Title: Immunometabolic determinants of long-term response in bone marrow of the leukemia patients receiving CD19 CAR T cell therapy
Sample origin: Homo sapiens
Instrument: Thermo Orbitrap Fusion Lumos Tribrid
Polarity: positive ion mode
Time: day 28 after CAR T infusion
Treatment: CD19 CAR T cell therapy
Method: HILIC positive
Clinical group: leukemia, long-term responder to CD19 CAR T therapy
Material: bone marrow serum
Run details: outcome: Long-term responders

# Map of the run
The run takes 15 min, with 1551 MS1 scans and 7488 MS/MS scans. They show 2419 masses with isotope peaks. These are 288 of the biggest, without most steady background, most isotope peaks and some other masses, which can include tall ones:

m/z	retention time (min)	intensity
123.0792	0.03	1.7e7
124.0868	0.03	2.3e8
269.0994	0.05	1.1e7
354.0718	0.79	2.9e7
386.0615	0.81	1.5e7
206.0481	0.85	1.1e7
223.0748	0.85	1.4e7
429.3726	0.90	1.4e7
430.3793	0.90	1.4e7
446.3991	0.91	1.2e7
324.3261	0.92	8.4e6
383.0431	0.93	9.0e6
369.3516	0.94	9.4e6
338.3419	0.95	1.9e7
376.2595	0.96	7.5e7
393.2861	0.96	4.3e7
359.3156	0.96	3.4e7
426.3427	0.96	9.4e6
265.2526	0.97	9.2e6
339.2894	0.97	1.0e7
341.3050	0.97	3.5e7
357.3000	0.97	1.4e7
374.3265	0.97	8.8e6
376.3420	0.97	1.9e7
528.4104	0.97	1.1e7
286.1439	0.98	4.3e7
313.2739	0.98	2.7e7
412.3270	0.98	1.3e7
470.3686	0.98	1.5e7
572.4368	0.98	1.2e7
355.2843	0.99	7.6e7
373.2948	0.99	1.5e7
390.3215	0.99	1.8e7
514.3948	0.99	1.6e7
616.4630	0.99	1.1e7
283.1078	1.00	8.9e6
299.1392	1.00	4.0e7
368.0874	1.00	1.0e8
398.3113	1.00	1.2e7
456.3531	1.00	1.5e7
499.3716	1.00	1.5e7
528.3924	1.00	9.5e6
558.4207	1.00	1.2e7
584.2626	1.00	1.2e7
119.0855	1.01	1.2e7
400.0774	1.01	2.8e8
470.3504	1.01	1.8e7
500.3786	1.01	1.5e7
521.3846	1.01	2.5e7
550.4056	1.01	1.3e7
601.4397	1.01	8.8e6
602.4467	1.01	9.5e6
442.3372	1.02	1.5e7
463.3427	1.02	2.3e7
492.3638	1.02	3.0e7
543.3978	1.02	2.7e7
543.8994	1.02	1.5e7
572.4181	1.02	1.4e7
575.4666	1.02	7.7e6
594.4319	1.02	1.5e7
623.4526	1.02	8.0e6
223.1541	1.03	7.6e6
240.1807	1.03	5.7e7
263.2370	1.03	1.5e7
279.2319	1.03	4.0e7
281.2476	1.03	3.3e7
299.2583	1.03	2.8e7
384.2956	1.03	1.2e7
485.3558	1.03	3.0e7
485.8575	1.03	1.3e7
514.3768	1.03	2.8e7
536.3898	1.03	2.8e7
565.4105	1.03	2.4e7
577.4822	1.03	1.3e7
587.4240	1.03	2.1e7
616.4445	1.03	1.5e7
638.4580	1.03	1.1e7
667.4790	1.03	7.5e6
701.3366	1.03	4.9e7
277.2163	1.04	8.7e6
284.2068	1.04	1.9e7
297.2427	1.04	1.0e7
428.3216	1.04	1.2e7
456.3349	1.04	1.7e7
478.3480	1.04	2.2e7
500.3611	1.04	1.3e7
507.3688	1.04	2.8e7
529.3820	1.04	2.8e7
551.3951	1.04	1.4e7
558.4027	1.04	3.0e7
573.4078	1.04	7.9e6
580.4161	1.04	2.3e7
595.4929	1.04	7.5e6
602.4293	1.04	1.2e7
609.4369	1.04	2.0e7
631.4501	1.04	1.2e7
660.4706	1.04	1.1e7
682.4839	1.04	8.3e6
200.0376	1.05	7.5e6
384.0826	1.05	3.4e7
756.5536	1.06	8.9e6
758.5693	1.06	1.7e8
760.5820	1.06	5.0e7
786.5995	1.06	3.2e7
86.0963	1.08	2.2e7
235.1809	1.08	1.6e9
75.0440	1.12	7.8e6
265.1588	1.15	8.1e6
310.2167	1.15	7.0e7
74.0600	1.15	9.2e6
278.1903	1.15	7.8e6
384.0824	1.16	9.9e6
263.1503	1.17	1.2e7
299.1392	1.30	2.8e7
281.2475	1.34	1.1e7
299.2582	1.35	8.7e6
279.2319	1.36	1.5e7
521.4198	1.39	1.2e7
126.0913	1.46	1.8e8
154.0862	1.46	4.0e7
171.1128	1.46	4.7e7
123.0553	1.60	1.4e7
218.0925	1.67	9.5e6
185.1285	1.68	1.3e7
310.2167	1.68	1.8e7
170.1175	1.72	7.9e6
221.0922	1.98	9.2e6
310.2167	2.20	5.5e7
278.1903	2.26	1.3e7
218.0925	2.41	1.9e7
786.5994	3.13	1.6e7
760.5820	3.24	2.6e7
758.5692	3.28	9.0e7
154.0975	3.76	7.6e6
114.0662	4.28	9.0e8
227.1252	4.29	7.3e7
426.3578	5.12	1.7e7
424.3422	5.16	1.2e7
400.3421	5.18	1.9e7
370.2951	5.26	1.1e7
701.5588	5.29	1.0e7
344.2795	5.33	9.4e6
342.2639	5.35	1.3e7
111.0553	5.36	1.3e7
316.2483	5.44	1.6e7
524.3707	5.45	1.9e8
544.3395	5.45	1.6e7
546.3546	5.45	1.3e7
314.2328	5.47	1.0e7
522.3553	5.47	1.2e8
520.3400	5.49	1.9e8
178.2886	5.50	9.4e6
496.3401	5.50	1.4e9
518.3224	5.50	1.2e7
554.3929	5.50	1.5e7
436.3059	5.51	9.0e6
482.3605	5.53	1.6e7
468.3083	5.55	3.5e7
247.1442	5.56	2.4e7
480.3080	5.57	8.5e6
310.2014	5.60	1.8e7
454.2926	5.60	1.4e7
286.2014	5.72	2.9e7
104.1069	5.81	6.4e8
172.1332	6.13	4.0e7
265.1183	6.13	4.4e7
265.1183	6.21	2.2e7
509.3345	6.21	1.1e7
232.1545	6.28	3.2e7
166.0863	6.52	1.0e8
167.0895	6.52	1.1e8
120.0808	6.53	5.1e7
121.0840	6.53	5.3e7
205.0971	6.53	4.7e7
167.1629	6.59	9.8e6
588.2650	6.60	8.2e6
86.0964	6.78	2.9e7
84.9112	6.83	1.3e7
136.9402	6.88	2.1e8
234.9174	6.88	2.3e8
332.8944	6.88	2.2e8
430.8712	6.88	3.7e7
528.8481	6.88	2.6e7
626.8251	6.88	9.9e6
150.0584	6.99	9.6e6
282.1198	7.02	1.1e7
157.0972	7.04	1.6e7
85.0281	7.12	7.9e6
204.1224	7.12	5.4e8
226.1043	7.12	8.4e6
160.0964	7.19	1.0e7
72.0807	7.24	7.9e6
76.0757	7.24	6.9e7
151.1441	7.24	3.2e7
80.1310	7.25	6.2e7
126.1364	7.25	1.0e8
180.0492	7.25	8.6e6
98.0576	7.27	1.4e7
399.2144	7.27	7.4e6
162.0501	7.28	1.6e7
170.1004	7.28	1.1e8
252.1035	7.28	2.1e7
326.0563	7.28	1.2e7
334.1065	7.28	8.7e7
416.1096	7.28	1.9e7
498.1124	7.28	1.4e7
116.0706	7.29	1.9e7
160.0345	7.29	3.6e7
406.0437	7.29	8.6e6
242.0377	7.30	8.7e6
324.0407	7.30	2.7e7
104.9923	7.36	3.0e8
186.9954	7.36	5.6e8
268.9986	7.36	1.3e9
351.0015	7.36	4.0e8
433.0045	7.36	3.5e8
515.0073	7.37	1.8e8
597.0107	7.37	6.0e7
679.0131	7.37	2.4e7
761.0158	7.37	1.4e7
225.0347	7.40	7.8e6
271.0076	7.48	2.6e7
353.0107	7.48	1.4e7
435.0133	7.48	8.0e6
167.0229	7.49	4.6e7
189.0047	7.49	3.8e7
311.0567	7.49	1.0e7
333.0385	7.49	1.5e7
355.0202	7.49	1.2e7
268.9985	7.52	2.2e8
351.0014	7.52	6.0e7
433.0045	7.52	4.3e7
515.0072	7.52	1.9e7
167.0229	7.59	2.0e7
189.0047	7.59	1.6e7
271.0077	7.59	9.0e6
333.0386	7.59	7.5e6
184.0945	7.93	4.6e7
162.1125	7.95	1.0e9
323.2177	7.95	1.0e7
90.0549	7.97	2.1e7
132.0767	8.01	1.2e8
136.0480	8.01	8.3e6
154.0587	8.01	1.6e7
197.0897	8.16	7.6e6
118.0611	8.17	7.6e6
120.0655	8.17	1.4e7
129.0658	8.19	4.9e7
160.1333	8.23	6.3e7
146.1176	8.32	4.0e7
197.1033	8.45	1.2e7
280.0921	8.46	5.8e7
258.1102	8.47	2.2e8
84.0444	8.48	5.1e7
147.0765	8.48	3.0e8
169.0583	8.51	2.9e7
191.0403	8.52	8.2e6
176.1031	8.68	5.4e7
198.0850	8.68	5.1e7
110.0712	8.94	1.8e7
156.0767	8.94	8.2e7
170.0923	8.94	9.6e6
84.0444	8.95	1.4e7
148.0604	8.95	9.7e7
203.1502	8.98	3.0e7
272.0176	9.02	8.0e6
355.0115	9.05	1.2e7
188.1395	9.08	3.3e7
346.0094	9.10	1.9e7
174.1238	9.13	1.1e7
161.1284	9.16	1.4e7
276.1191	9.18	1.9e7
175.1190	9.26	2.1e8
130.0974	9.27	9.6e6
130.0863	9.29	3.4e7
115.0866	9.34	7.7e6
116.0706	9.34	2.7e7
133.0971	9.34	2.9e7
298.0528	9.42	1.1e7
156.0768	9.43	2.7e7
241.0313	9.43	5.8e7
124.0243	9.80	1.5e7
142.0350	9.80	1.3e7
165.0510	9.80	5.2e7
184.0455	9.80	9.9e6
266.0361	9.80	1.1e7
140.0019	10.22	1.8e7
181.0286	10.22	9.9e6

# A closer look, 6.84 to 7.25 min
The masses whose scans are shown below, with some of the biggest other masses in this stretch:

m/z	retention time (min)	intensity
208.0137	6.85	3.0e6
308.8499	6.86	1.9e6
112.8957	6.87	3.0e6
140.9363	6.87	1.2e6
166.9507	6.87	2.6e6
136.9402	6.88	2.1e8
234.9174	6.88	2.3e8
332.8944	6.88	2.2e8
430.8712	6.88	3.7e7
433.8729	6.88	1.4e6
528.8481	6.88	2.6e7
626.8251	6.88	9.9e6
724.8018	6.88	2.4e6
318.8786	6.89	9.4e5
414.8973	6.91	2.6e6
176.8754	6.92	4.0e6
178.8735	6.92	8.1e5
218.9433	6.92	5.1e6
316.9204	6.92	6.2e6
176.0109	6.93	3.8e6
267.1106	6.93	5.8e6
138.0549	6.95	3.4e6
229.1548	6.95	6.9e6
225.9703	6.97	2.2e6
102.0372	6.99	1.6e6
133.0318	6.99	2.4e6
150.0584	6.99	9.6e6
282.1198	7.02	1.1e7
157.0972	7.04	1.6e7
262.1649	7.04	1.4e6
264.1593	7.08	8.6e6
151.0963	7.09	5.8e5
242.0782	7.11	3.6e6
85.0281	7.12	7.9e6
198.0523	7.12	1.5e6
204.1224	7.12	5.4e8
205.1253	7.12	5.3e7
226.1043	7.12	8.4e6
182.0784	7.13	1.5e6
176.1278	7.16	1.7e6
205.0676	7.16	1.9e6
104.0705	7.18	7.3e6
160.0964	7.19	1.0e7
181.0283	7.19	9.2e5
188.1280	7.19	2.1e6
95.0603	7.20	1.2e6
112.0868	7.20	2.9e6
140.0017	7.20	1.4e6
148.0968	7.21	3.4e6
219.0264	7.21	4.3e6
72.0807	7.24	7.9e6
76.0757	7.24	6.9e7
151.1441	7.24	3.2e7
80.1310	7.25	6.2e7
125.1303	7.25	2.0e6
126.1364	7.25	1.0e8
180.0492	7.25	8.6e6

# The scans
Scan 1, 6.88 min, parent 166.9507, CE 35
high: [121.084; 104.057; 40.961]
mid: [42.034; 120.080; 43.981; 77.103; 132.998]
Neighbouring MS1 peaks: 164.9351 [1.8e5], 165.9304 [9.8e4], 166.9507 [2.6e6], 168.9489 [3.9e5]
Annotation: Unassigned.

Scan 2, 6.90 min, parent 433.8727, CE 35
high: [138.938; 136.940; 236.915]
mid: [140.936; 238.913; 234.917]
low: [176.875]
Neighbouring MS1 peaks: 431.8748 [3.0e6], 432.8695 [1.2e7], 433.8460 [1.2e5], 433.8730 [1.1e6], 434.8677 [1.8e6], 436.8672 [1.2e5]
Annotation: Likely inorganic or metal-containing ion.

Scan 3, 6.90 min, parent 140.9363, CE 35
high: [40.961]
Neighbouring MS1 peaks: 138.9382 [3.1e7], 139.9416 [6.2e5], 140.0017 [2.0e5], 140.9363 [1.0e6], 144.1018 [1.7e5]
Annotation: Likely inorganic or metal-containing ion.

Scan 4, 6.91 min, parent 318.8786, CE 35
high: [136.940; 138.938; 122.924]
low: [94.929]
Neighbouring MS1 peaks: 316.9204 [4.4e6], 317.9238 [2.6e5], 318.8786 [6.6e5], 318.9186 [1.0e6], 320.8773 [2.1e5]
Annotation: Likely inorganic or metal-containing ion. The spectrum may be mixed.

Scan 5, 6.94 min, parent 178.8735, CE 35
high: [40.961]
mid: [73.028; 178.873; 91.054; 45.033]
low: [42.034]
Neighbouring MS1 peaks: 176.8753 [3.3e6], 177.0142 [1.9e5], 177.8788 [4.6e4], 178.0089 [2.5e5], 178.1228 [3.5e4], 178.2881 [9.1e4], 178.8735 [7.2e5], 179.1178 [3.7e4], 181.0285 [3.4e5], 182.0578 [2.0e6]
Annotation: Unassigned.

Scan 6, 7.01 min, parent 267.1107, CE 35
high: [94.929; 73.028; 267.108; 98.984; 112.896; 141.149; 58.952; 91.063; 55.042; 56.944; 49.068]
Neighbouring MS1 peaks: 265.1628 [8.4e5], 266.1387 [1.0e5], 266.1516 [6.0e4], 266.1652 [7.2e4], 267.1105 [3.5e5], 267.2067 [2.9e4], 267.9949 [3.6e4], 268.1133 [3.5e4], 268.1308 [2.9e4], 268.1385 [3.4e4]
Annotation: Ion formula C11H20KN2O3+; adduct and structure open. This ion alone may not settle the call. Much of the strong signal is not assigned to this ion.

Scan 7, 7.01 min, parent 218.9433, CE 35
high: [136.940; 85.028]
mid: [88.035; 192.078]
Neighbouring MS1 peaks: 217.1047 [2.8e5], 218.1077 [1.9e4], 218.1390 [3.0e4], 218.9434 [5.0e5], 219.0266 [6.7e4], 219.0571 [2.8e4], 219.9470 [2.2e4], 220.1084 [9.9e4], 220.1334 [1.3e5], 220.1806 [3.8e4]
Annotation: Probably not a sample metabolite as such: salt cluster ion, C2H6O6PNaK+. This scan alone may not settle the call.

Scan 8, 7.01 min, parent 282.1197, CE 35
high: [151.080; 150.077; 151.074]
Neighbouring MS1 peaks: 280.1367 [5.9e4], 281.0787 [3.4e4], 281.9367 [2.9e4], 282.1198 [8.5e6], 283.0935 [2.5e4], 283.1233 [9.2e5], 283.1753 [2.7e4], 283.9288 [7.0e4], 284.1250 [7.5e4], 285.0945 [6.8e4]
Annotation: Ion formula C11H16N5O4+; adduct and structure open. Likely class: Purine nucleosides.
Assigned peaks:
150.077: C6H8N5+

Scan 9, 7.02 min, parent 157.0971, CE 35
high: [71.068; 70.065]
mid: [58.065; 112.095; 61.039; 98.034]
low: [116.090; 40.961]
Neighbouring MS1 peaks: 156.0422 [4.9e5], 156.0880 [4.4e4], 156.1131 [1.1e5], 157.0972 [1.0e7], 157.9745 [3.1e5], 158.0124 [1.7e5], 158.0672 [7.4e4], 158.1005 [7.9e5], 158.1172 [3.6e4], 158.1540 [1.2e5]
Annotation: Ion formula C7H13N2O2+; adduct and structure open. Much of the strong signal is not assigned to this ion.

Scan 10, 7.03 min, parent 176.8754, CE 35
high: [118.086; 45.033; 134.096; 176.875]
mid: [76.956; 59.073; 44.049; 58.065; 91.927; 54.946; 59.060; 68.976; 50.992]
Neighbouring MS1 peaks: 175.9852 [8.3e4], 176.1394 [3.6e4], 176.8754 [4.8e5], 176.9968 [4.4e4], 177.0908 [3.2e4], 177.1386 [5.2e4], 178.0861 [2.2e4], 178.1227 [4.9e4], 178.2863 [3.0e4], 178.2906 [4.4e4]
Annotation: Not annotated.

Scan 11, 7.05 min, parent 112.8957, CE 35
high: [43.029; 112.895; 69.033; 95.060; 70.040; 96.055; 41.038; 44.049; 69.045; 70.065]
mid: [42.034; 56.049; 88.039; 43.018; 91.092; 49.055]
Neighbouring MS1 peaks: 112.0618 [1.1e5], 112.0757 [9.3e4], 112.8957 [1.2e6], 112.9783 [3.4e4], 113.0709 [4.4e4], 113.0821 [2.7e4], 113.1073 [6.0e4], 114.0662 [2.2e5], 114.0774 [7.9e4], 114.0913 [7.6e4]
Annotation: Not annotated.

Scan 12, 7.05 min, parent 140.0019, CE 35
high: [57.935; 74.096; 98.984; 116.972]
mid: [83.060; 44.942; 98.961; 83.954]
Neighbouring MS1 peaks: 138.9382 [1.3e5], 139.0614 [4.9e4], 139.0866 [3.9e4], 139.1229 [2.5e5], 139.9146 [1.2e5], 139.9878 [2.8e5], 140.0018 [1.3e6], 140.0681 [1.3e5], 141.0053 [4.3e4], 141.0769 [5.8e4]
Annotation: Likely inorganic or metal-containing ion.

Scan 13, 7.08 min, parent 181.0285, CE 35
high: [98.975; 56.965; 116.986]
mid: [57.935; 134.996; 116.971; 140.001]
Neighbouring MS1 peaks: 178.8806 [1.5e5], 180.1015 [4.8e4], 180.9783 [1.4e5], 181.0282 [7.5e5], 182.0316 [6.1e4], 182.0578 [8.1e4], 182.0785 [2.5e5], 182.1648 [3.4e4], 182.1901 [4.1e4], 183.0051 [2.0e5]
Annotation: Likely inorganic or metal-containing ion.

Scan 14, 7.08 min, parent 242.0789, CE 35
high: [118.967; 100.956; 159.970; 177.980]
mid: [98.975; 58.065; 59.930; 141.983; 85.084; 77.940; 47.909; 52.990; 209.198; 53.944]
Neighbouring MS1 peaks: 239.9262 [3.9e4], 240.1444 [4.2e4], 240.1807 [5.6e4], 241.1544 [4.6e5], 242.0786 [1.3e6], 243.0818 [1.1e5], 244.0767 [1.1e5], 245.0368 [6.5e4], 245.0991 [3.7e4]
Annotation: Ion formula C9H17KNO4+; adduct and structure open. This ion alone may not settle the call. Much of the strong signal is not assigned to this ion.

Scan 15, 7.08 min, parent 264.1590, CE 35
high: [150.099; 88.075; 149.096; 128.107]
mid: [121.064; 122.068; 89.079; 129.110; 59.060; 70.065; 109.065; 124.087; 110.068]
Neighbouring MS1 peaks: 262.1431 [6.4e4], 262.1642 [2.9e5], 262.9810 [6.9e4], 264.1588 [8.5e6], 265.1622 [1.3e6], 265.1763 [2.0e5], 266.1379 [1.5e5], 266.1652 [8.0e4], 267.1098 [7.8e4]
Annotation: Ion C15H22NO3+, likely [M+H]+ of C15H21NO3; structure open. Much of the strong signal is not assigned to this ion.

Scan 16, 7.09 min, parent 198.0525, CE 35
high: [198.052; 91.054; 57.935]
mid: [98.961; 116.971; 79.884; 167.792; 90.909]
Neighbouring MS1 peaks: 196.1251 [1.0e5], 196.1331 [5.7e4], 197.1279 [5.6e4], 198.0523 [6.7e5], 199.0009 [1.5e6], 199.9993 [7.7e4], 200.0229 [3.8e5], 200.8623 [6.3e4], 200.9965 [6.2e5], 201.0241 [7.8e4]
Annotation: Tentative composition C7H13KNO3+. This ion alone may not settle the call.

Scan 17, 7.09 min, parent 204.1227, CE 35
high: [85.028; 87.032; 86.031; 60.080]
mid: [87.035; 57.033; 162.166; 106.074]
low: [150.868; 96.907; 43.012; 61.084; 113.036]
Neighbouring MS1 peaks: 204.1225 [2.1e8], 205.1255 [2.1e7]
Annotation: Appears at about the same time as scan 14, and together they fit one molecule, C9H17NO4, as [M+K]+ there and [M+H]+ here. That would make the ion C9H18NO4+.

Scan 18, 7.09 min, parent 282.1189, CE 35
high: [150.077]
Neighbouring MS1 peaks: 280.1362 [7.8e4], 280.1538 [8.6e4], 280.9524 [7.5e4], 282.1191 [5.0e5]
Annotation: Ion formula C11H16N5O4+; adduct and structure open. This scan alone may not settle the call.
Assigned peaks:
150.077: C6H8N5+

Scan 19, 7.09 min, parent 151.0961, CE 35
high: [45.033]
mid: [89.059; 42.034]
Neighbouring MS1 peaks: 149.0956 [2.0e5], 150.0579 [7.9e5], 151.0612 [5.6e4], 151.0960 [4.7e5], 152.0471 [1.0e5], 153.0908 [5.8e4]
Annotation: [M+H]+ of C6H14O4, probably Triethylene glycol, OCCOCCOCCO. Likely class: Organooxygen compounds.
Possible structures for C6H14O4 [M+H]+ (probability):
Triethylene glycol, OCCOCCOCCO 0.77
something else 0.23
Assigned peaks:
45.033: C2H5O+
89.059: C4H9O2+ (loss of C2H6O2)

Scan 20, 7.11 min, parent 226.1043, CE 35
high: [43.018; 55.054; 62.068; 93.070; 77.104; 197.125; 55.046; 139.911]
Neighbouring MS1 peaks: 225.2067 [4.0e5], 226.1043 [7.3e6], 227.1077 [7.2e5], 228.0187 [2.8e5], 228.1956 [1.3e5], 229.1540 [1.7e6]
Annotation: Comes out with scan 14, and the two masses fit one molecule, C9H17NO4, as [M+K]+ there and [M+Na]+ here. So this ion is probably C9H17NNaO4+.

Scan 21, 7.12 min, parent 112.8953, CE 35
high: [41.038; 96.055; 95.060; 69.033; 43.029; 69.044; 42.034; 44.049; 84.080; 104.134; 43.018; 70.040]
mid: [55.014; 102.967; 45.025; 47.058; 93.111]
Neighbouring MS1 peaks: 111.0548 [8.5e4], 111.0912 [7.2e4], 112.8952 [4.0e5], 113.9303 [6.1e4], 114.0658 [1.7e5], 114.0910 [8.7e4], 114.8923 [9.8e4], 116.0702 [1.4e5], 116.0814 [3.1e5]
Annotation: Unknown.

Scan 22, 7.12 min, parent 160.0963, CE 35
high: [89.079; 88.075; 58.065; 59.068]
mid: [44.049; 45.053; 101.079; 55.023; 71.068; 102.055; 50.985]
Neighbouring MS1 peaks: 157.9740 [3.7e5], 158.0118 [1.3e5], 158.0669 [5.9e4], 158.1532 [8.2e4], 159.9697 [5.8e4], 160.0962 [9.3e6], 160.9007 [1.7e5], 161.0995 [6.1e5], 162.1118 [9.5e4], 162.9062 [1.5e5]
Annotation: [M+H]+ of C7H13NO3, probably Betonicine, C[N+]1(C)CC(O)CC1C(=O)[O-].
Possible structures for C7H13NO3 [M+H]+ (probability):
Betonicine, C[N+]1(C)CC(O)CC1C(=O)[O-] 0.86
something else 0.14
Assigned peaks:
44.049: C2H6N+
58.065: C3H8N+ dimethyliminium
88.075: C4H10NO+ (loss of C3H4O2)
102.055: C4H8NO2+ (loss of C3H6O)

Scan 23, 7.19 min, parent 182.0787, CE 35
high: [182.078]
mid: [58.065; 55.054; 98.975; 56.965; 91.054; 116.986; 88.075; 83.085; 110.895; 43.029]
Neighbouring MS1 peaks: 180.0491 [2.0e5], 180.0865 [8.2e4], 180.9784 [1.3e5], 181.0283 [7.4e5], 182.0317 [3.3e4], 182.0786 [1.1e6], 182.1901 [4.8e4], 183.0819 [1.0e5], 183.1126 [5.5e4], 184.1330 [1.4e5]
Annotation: [M+Na]+ of C7H13NO3; best candidate, uncertain: Betonicine, C[N+]1(C)CC(O)CC1C(=O)[O-]. This ion alone may not settle the call.
Assigned peaks:
55.054: C4H7+
58.065: C3H8N+
83.085: C6H11+ (loss of CH2NNaO3)
88.075: C4H10NO+ (loss of C3H3NaO2)
91.054: C7H7+
182.078: precursor

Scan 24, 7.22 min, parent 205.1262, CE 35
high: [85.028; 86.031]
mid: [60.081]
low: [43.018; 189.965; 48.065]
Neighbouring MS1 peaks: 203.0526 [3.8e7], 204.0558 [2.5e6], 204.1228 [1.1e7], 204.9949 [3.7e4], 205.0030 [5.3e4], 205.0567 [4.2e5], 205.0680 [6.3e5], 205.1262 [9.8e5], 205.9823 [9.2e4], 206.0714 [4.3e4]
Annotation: Ion formula C9H18NO4+; adduct and structure open. Likely class: Carboxylic acids and derivatives. The selected precursor is its M+1 isotope peak. The spectrum may be mixed.

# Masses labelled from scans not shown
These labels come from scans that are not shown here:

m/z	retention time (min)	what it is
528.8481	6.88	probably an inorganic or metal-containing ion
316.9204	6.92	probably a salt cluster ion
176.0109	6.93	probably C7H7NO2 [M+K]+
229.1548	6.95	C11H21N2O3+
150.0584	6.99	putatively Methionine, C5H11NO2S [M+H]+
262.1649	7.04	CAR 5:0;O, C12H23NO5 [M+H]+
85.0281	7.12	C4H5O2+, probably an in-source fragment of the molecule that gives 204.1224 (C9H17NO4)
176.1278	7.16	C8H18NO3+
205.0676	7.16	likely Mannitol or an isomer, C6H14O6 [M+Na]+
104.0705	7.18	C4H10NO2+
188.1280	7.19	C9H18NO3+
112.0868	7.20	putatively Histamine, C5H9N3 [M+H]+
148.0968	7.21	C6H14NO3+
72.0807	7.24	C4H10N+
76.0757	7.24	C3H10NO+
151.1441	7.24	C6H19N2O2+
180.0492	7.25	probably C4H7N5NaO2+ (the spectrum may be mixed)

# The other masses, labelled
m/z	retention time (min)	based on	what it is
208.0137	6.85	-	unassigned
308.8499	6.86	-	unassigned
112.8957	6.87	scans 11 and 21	unassigned
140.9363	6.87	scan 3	probably an inorganic or metal-containing ion
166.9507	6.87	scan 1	unassigned
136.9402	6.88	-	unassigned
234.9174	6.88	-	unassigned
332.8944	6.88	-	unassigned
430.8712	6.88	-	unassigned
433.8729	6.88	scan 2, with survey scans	probably an isotope peak of 430.8712
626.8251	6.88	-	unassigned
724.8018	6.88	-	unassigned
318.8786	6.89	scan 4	probably an inorganic or metal-containing ion
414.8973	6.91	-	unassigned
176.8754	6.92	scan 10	unassigned
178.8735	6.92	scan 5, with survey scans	probably an isotope peak of 176.8754
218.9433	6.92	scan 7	probably a salt cluster ion
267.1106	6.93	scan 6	probably C11H20KN2O3+ (the spectrum may be mixed)
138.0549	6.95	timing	probably [M+H]+ of the molecule that gives 176.0109 (C7H7NO2)
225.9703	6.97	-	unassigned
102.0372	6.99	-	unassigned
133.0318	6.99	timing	probably [M+H-NH3]+ of the molecule that gives 150.0584 (putatively Methionine)
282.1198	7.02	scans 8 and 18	C11H16N5O4+
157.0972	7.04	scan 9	probably C7H13N2O2+ (the spectrum may be mixed)
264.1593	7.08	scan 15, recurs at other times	probably C15H21NO3 [M+H]+ (the spectrum may be mixed) (perhaps background, or a peak's tail)
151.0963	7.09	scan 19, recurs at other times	likely Triethylene glycol, C6H14O4 [M+H]+, usually a lab contaminant (perhaps background, or a peak's tail)
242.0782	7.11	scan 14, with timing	probably [M+K]+ of the molecule that gives 204.1224 (C9H17NO4)
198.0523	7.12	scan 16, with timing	probably [M+K]+ of the molecule that gives 182.0784 (tentatively Betonicine)
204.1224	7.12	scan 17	probably C9H18NO4+, which with 226.1043, 242.0782 and 85.0281 fits [M+H]+ of C9H17NO4
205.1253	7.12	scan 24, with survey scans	probably an isotope peak of 204.1224
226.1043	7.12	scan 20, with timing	probably [M+Na]+ of the molecule that gives 204.1224 (C9H17NO4)
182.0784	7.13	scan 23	tentatively Betonicine, C7H13NO3 [M+Na]+
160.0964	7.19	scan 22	likely Betonicine, C7H13NO3 [M+H]+
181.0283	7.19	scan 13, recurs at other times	probably an inorganic or metal-containing ion (perhaps background, or a peak's tail)
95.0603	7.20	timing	probably [M+H-NH3]+ of the molecule that gives 112.0868 (putatively Histamine)
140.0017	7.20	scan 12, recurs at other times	probably an inorganic or metal-containing ion (perhaps background, or a peak's tail)
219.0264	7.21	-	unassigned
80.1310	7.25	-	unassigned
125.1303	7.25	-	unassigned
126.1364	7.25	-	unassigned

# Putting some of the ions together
- At 6.93 min, 2 masses probably come from one molecule, C7H7NO2: 176.0109 [M+K]+ and 138.0549 [M+H]+.
- At 6.99 min, 2 masses probably come from one molecule, putatively Methionine (C5H11NO2S): 150.0584 [M+H]+ and 133.0318 [M+H-NH3]+.
- At 7.12 min, 4 masses probably come from one molecule, C9H17NO4: 204.1224 [M+H]+, 226.1043 [M+Na]+, 242.0782 [M+K]+ and 85.0281 fragment.
- At 7.13 min, 2 masses probably come from one molecule, tentatively Betonicine (C7H13NO3): 182.0784 [M+Na]+ and 198.0523 [M+K]+.
- At 7.20 min, 2 masses probably come from one molecule, putatively Histamine (C5H9N3): 112.0868 [M+H]+ and 95.0603 [M+H-NH3]+.